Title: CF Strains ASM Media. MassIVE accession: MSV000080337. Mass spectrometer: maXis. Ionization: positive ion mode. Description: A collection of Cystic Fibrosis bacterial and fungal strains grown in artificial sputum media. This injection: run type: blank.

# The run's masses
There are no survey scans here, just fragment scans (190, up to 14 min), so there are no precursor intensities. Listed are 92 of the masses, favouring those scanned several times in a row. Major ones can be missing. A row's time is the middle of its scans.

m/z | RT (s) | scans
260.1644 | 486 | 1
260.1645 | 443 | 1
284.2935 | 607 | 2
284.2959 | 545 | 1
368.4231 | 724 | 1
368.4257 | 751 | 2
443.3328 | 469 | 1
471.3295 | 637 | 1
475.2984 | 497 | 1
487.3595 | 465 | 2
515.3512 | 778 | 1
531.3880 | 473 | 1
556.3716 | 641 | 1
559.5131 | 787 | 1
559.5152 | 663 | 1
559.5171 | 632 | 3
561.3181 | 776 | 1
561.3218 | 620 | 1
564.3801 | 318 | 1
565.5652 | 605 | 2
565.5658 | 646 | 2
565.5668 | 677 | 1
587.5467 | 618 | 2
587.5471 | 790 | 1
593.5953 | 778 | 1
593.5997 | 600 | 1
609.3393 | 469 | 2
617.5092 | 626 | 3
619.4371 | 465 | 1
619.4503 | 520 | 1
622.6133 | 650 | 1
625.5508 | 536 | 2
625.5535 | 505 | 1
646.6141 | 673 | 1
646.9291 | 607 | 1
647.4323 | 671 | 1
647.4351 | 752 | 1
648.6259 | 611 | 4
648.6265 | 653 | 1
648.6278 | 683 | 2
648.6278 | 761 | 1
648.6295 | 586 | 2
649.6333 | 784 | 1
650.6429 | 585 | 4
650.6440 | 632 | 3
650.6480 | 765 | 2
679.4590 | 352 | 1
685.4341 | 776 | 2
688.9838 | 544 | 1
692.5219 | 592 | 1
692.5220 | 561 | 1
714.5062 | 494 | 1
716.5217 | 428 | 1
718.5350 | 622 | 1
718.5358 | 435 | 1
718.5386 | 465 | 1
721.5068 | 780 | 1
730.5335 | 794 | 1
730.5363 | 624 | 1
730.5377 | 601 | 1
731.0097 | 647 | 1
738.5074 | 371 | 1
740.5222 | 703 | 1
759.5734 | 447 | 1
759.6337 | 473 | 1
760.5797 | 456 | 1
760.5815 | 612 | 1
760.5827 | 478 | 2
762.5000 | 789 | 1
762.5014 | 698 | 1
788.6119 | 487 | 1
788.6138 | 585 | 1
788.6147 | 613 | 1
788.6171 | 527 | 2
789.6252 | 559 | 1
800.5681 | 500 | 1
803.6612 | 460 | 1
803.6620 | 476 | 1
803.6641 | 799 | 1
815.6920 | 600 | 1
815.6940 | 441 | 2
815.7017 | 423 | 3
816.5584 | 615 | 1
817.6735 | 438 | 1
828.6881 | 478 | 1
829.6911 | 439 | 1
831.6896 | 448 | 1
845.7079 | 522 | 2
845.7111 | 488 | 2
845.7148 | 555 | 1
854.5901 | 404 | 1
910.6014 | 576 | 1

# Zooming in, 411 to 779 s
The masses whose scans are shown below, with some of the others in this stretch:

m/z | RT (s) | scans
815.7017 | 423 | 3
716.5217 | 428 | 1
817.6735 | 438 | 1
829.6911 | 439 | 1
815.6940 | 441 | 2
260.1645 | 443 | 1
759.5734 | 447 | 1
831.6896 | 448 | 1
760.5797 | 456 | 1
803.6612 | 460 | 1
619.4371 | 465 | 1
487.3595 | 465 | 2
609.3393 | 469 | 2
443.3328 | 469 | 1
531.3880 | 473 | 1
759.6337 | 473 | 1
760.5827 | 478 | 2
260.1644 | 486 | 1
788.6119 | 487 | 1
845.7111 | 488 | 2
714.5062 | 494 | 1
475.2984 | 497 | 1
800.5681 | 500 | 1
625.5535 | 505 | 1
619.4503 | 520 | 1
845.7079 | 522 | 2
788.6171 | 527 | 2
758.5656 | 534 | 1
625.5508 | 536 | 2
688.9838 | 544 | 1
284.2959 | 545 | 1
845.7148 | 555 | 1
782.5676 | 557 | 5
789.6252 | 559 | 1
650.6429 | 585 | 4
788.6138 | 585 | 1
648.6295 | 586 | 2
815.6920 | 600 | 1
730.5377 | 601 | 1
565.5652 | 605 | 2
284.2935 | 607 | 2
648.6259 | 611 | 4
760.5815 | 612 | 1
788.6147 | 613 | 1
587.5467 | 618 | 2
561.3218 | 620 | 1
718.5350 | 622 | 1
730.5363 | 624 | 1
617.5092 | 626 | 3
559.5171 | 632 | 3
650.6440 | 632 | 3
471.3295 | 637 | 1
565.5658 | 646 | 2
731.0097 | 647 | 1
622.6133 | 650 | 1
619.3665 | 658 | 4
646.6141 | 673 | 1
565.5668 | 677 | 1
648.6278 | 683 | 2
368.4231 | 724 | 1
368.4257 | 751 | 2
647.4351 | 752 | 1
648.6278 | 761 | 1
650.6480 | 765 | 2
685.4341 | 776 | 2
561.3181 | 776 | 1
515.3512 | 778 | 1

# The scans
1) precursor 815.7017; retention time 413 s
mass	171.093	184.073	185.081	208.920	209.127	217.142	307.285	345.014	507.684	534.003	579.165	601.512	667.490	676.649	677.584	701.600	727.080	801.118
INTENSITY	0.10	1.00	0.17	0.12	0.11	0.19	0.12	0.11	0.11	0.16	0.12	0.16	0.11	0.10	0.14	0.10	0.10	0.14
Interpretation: sphingomyelin; SM 42:1;O2; C47H95N2O6P; [M+H]+.
Assigned peaks:
- 184.073: C5H15NO4P+
- 209.127: C11H17N2O2+
- 677.584: C39H82O6P+

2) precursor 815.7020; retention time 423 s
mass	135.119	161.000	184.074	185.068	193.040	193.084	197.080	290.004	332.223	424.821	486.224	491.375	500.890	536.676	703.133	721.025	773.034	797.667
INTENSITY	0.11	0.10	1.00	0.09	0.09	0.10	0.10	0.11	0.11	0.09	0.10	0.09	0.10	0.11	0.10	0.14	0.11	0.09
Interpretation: SM 42:1;O2, C47H95N2O6P, [M+H]+; sphingomyelin by its class-specific fragments.
Assigned peaks:
- 161.000: C5H6O4P+
- 184.074: C5H15NO4P+
- 185.068: C4H14N2O4P+
- 193.084: C11H13O3+
- 332.223: C20H30NO3+

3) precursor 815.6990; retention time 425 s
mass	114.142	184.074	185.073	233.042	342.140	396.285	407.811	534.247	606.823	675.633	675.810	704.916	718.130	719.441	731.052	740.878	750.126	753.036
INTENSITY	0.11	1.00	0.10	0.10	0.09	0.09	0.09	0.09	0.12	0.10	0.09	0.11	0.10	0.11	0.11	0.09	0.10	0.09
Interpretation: [M+H]+ of SM 42:1;O2, C47H95N2O6P (rule-based lipid annotation).
Assigned peaks:
- 184.074: C5H15NO4P+

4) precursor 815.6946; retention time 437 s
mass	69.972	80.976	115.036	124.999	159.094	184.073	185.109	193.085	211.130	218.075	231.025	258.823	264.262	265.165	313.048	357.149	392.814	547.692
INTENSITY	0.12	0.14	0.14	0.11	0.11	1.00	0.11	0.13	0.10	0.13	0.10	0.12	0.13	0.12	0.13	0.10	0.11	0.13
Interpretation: Likely the lipid SM 42:1;O2 (C47H95N2O6P, [M+H]+).
Assigned peaks:
- 184.073: C5H15NO4P+
- 193.085: C11H13O3+

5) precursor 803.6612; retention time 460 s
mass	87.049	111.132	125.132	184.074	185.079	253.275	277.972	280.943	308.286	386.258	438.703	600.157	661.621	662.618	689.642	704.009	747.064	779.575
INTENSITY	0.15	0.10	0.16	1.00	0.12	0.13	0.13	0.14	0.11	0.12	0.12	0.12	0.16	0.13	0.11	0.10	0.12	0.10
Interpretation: Best ion formula, uncertain: C45H92N2O7P+.
Assigned peaks:
- 125.132: C9H17+
- 662.618: C39H85NO4P+

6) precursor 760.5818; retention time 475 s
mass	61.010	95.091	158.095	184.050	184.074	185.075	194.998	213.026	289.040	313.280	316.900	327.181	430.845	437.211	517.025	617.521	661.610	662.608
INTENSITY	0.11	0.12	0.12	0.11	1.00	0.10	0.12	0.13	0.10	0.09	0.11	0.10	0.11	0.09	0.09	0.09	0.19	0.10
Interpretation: Fragments are those of a phosphatidylcholine. Mass fits PC 34:1, C42H82NO8P, as [M+H]+.
Assigned peaks:
- 184.074: C5H15NO4P+
- 662.608: C42H80NO4+

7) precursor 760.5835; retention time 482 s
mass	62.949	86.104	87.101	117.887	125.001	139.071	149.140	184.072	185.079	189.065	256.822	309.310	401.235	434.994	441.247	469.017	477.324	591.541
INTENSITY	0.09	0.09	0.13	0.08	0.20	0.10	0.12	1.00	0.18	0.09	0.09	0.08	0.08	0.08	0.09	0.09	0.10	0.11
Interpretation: Lipid: PC 34:1 (C42H82NO8P, [M+H]+).
Assigned peaks:
- 184.072: C5H15NO4P+

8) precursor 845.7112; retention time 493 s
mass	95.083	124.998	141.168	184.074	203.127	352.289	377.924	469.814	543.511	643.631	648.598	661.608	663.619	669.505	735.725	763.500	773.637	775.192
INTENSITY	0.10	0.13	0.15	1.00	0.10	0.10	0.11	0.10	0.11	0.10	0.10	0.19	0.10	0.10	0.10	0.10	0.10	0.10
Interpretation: Likely the lipid PC O-40:2 (C48H94NO7P, [M+NH4]+).
Assigned peaks:
- 124.998: C4HN2O3+
- 184.074: C5H15NO4P+
- 203.127: C10H19O4+
- 543.511: C32H67N2O4+
- 773.637: C45H90O7P+

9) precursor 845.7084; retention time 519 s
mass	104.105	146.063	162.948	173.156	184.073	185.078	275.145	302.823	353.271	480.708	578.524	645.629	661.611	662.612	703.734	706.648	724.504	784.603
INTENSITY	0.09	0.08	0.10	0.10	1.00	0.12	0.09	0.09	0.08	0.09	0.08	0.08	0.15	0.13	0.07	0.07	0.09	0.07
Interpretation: Likely the lipid PC O-40:2 (C48H94NO7P, [M+NH4]+).
Assigned peaks:
- 184.073: C5H15NO4P+
- 275.145: C20H19O+
- 578.524: C33H73NO4P+
- 662.612: C42H80NO4+
- 706.648: C41H89NO5P+

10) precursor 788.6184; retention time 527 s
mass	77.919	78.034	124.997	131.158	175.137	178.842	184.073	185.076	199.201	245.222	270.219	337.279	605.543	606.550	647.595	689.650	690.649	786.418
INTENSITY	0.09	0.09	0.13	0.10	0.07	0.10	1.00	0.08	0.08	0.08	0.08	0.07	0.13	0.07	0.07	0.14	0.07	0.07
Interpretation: Composition C44H87NO8P+; not identified further. Likely class: Glycerophospholipids.
Assigned peaks:
- 78.034: C5H4N+
- 184.073: C5H15NO4P+
- 647.595: C42H79O4+

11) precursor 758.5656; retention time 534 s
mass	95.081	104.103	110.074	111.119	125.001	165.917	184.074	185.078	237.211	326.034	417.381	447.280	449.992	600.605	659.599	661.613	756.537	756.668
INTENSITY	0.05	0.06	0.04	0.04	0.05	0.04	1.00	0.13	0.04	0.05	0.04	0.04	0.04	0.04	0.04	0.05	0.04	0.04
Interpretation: phosphatidylcholine; PC 34:2; C42H80NO8P; [M+H]+. Sum composition; the individual chains are not resolved.
Assigned peaks:
- 125.001: C2H6O4P+
- 184.074: C5H15NO4P+

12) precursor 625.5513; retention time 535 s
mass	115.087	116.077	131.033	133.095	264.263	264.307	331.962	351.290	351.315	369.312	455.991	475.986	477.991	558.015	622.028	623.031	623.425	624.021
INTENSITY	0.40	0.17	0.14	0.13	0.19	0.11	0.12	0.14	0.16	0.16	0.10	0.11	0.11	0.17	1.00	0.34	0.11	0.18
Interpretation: Composition C37H73N2O5+; not identified further. A better scan would help confirm this. Some main peaks are unassigned, so the spectrum may be mixed.

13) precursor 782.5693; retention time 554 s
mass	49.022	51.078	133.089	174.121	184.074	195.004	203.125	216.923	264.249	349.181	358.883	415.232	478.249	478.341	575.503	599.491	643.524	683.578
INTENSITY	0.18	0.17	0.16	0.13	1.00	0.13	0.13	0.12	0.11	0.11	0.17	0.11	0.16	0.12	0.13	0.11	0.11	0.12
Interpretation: Likely the lipid PC 36:4 (C44H80NO8P, [M+H]+).
Assigned peaks:
- 349.181: C23H25O3+
- 575.503: C37H67O4+
- 643.524: C41H72O3P+

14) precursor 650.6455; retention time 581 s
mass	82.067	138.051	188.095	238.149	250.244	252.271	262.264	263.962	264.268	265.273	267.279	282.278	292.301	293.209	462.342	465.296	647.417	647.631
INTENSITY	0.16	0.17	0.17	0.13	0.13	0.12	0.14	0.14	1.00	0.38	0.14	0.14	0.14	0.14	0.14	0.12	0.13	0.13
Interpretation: ceramide; Cer 18:1;O2/24:0; C42H83NO3; [M+H]+.
Assigned peaks:
- 264.268: C18H34N+
- 282.278: C18H36NO+
- 292.301: C20H38N+

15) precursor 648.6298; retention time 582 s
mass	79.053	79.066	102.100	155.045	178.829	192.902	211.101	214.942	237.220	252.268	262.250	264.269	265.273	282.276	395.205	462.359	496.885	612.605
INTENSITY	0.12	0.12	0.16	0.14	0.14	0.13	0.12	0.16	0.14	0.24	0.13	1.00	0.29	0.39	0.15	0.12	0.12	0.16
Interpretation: Likely the lipid Cer 42:2;O2 (C42H81NO3, [M+H]+). Some main peaks are unassigned, so the spectrum may be mixed.

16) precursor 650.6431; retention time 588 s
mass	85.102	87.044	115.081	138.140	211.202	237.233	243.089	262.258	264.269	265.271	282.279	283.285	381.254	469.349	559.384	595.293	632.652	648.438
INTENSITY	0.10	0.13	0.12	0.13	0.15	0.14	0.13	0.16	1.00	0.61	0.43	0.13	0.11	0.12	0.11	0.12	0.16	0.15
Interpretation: Level 3: Cer 18:1;O2/24:0 | C42H83NO3 | [M+H]+. Double-bond positions are not determined.
Assigned peaks:
- 85.102: C6H13+
- 87.044: C4H7O2+
- 264.269: C18H34N+
- 282.279: C18H36NO+

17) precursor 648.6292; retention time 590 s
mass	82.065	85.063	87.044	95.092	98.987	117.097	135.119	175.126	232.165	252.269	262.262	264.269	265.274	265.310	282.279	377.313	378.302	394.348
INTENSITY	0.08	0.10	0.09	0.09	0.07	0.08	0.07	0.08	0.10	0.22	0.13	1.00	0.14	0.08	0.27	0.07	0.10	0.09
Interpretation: Level 3: Cer 18:1;O2/24:1 | C42H81NO3 | [M+H]+.
Assigned peaks:
- 82.065: C5H8N+
- 87.044: C4H7O2+
- 252.269: C17H34N+
- 264.269: C18H34N+
- 282.279: C18H36NO+

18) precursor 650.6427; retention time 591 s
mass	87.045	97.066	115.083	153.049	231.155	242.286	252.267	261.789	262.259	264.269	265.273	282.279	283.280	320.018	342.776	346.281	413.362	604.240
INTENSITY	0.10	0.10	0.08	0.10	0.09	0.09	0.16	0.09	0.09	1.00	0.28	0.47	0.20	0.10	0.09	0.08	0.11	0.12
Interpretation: The fragments point to ceramide: Cer 18:1;O2/24:0, C42H83NO3, [M+H]+.
Assigned peaks:
- 87.045: C4H7O2+
- 97.066: C6H9O+
- 252.267: C17H34N+
- 264.269: C18H34N+
- 282.279: C18H36NO+

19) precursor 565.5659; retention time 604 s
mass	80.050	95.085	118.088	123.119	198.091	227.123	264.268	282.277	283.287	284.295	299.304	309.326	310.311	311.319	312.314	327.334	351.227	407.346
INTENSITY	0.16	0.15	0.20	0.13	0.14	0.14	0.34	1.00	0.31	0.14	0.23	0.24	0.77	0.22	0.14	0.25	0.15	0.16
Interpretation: [M+H]+ of C36H72N2O2; a weak lead is N-[2-(hexadecanoylamino)ethyl]octadecanamide, CCCCCCCCCCCCCCCCCC(=O)NCCNC(=O)CCCCCCCCCCCCCCC or something close to it. A better scan would help confirm this.
Assigned peaks:
- 80.050: C5H6N+
- 95.085: C7H11+
- 264.268: C18H34N+
- 282.277: C18H36NO+
- 284.295: C18H38NO+
- 299.304: C18H39N2O+
- 309.326: C20H41N2+
- 310.311: C20H40NO+

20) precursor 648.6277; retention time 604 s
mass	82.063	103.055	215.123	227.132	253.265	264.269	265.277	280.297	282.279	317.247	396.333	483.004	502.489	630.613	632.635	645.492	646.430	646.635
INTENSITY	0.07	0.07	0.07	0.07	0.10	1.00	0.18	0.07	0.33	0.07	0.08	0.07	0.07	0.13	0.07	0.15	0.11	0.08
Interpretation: Fragments are those of a ceramide. Mass fits Cer 18:1;O2/24:1, C42H81NO3, as [M+H]+.
Assigned peaks:
- 103.055: C8H7+
- 264.269: C18H34N+
- 282.279: C18H36NO+
- 317.247: C21H33O2+

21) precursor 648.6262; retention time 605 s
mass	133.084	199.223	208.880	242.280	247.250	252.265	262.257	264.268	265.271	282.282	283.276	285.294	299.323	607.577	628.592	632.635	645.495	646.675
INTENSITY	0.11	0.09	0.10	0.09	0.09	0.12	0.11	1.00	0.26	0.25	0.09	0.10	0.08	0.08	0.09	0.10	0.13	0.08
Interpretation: [M+H]+ of Cer 18:1;O2/24:1, C42H81NO3 (rule-based lipid annotation).
Assigned peaks:
- 264.268: C18H34N+

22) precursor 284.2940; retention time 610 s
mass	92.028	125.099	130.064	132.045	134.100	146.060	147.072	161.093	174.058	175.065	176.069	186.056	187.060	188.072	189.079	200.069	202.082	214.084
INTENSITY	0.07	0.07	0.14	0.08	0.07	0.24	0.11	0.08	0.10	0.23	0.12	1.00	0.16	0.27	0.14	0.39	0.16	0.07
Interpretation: Best ion formula, uncertain: C18H38NO+. Some main peaks are unassigned, so the spectrum may be mixed.

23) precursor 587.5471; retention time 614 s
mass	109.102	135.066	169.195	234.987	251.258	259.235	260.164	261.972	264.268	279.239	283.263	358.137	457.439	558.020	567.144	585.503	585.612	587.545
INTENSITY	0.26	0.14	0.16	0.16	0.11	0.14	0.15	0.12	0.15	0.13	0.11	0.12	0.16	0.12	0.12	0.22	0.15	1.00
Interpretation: Best ion formula, uncertain: C36H72N2NaO2+. Another ion of the same compound would help confirm this.

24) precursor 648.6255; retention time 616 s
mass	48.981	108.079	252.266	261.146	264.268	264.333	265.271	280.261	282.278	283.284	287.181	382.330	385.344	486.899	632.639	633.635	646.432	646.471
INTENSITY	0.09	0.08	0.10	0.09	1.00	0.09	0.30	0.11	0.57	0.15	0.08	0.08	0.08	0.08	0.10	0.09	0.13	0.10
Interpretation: ceramide; Cer 18:1;O2/24:1; C42H81NO3; [M+H]+.
Assigned peaks:
- 264.268: C18H34N+
- 282.278: C18H36NO+
- 382.330: C23H44NO3+

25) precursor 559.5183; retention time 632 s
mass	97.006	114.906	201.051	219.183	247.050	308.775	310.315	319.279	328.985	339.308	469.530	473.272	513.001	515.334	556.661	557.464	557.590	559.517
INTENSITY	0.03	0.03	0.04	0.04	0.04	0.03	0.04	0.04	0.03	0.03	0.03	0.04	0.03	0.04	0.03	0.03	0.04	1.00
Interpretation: Best ion formula, uncertain: C34H68N2NaO2+. Another ion of the same compound would help confirm this.

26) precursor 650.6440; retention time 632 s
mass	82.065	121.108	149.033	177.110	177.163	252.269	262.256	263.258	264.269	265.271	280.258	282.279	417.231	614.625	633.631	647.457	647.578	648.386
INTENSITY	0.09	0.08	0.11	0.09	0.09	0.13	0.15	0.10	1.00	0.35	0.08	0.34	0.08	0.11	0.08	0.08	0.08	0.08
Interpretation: Level 3: Cer 18:1;O2/24:0 | C42H83NO3 | [M+H]+.
Assigned peaks:
- 82.065: C5H8N+
- 177.163: C13H21+
- 252.269: C17H34N+
- 264.269: C18H34N+
- 282.279: C18H36NO+
- 614.625: C42H80NO+

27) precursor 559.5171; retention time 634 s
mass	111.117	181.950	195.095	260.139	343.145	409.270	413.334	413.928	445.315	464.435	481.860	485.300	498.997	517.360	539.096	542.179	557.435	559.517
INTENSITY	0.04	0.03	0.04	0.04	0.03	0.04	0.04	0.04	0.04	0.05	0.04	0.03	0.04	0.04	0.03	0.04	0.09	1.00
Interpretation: Composition C34H68N2NaO2+; not identified further. Another ion of the same compound would help confirm this.

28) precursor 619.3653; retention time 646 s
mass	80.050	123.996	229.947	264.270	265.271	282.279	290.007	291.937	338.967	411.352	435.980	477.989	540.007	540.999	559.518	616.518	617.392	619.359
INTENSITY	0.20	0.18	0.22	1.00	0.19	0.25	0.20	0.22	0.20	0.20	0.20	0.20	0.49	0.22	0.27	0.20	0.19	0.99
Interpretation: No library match. No formula scored well. By mass alone: 80.050 C5H6N+.

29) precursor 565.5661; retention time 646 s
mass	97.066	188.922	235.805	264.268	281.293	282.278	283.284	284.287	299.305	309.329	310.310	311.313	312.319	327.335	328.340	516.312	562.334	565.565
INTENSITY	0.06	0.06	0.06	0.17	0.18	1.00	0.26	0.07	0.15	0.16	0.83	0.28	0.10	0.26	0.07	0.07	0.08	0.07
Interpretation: Likely N-[2-(hexadecanoylamino)ethyl]octadecanamide, CCCCCCCCCCCCCCCCCC(=O)NCCNC(=O)CCCCCCCCCCCCCCC or a close isomer (C36H72N2O2, [M+H]+). Likely class: Fatty Acyls.
Assigned peaks:
- 97.066: C6H9O+
- 264.268: C18H34N+
- 281.293: C18H37N2+
- 282.278: C18H36NO+
- 299.305: C18H39N2O+
- 309.329: C20H41N2+
- 310.310: C20H40NO+
- 327.335: C20H43N2O+
- 565.565: C36H73N2O2+ (precursor)

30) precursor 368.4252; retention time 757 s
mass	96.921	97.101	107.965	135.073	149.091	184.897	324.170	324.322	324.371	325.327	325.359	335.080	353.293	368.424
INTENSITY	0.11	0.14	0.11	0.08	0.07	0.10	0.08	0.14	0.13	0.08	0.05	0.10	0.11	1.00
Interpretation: Best ion formula, uncertain: C25H54N+.

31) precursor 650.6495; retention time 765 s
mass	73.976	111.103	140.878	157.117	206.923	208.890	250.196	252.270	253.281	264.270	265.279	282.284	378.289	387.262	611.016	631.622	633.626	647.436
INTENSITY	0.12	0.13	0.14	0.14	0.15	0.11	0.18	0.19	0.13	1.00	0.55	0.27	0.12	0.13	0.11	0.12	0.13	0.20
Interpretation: A weak lead: Cer 42:1;O2, C42H83NO3, [M+H]+.

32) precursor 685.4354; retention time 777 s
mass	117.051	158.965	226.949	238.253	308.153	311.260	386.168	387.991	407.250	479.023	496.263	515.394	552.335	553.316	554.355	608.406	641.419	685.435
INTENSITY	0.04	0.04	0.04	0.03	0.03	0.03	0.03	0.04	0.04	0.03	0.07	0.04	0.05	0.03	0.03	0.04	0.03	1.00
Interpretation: Composition C42H63NaO4P+; not identified further. Another ion of the same compound would help confirm this.

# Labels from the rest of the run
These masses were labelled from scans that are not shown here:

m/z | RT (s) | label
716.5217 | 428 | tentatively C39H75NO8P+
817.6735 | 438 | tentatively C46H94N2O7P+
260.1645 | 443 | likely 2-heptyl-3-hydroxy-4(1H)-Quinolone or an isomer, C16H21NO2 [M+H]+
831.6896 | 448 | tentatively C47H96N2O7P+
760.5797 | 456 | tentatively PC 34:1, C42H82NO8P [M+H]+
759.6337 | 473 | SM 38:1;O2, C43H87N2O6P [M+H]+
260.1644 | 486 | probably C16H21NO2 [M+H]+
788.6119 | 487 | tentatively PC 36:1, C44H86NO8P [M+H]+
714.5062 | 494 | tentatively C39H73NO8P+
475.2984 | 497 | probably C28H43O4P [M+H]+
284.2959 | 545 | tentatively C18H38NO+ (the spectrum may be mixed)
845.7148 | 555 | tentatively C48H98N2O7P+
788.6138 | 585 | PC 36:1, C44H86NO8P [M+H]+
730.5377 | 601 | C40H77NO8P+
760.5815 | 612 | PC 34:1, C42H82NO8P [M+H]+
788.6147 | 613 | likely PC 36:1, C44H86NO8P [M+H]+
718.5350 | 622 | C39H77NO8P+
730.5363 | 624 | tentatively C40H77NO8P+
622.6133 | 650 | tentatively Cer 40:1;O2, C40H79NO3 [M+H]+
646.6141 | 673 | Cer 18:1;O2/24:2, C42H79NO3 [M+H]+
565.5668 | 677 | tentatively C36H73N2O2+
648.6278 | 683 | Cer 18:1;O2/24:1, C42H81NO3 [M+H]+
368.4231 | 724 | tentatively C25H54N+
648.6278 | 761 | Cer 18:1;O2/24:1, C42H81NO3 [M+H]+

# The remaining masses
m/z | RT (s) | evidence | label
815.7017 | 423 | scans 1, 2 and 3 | SM 42:1;O2, C47H95N2O6P [M+H]+
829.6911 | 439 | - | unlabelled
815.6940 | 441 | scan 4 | likely SM 42:1;O2, C47H95N2O6P [M+H]+
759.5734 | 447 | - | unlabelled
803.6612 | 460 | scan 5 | tentatively C45H92N2O7P+
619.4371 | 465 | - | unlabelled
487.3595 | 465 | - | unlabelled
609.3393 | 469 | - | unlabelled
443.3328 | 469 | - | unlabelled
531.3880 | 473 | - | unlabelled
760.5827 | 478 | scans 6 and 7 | PC 34:1, C42H82NO8P [M+H]+
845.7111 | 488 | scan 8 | likely PC O-40:2, C48H94NO7P [M+NH4]+
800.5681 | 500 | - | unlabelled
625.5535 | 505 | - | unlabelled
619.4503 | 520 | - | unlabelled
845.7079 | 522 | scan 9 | likely PC O-40:2, C48H94NO7P [M+NH4]+
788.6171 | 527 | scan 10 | C44H87NO8P+
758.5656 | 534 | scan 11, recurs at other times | PC 34:2, C42H80NO8P [M+H]+ (perhaps background, or a peak's tail)
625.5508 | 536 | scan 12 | probably C37H73N2O5+ (the spectrum may be mixed)
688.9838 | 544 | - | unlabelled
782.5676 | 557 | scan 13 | likely PC 36:4, C44H80NO8P [M+H]+
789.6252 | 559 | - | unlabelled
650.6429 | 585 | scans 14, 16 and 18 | Cer 18:1;O2/24:0, C42H83NO3 [M+H]+
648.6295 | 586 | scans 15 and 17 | likely Cer 42:2;O2, C42H81NO3 [M+H]+ (the spectrum may be mixed)
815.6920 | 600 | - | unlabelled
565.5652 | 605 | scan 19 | tentatively N-[2-(hexadecanoylamino)ethyl]octadecanamide or an isomer, C36H72N2O2 [M+H]+, usually a lab contaminant
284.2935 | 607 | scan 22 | tentatively C18H38NO+ (the spectrum may be mixed)
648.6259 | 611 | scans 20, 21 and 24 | Cer 18:1;O2/24:1, C42H81NO3 [M+H]+
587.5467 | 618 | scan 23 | tentatively C36H72N2NaO2+
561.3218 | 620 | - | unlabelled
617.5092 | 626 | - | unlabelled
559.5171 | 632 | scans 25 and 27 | tentatively C34H68N2NaO2+
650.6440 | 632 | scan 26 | Cer 18:1;O2/24:0, C42H83NO3 [M+H]+
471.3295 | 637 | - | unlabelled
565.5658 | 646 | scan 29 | likely N-[2-(hexadecanoylamino)ethyl]octadecanamide or an isomer, C36H72N2O2 [M+H]+, usually a lab contaminant
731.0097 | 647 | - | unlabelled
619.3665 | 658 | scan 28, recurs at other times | unlabelled (perhaps background, or a peak's tail)
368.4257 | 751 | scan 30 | tentatively C25H54N+
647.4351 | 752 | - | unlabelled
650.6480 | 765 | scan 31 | tentatively Cer 42:1;O2, C42H83NO3 [M+H]+
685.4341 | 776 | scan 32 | probably C42H63NaO4P+
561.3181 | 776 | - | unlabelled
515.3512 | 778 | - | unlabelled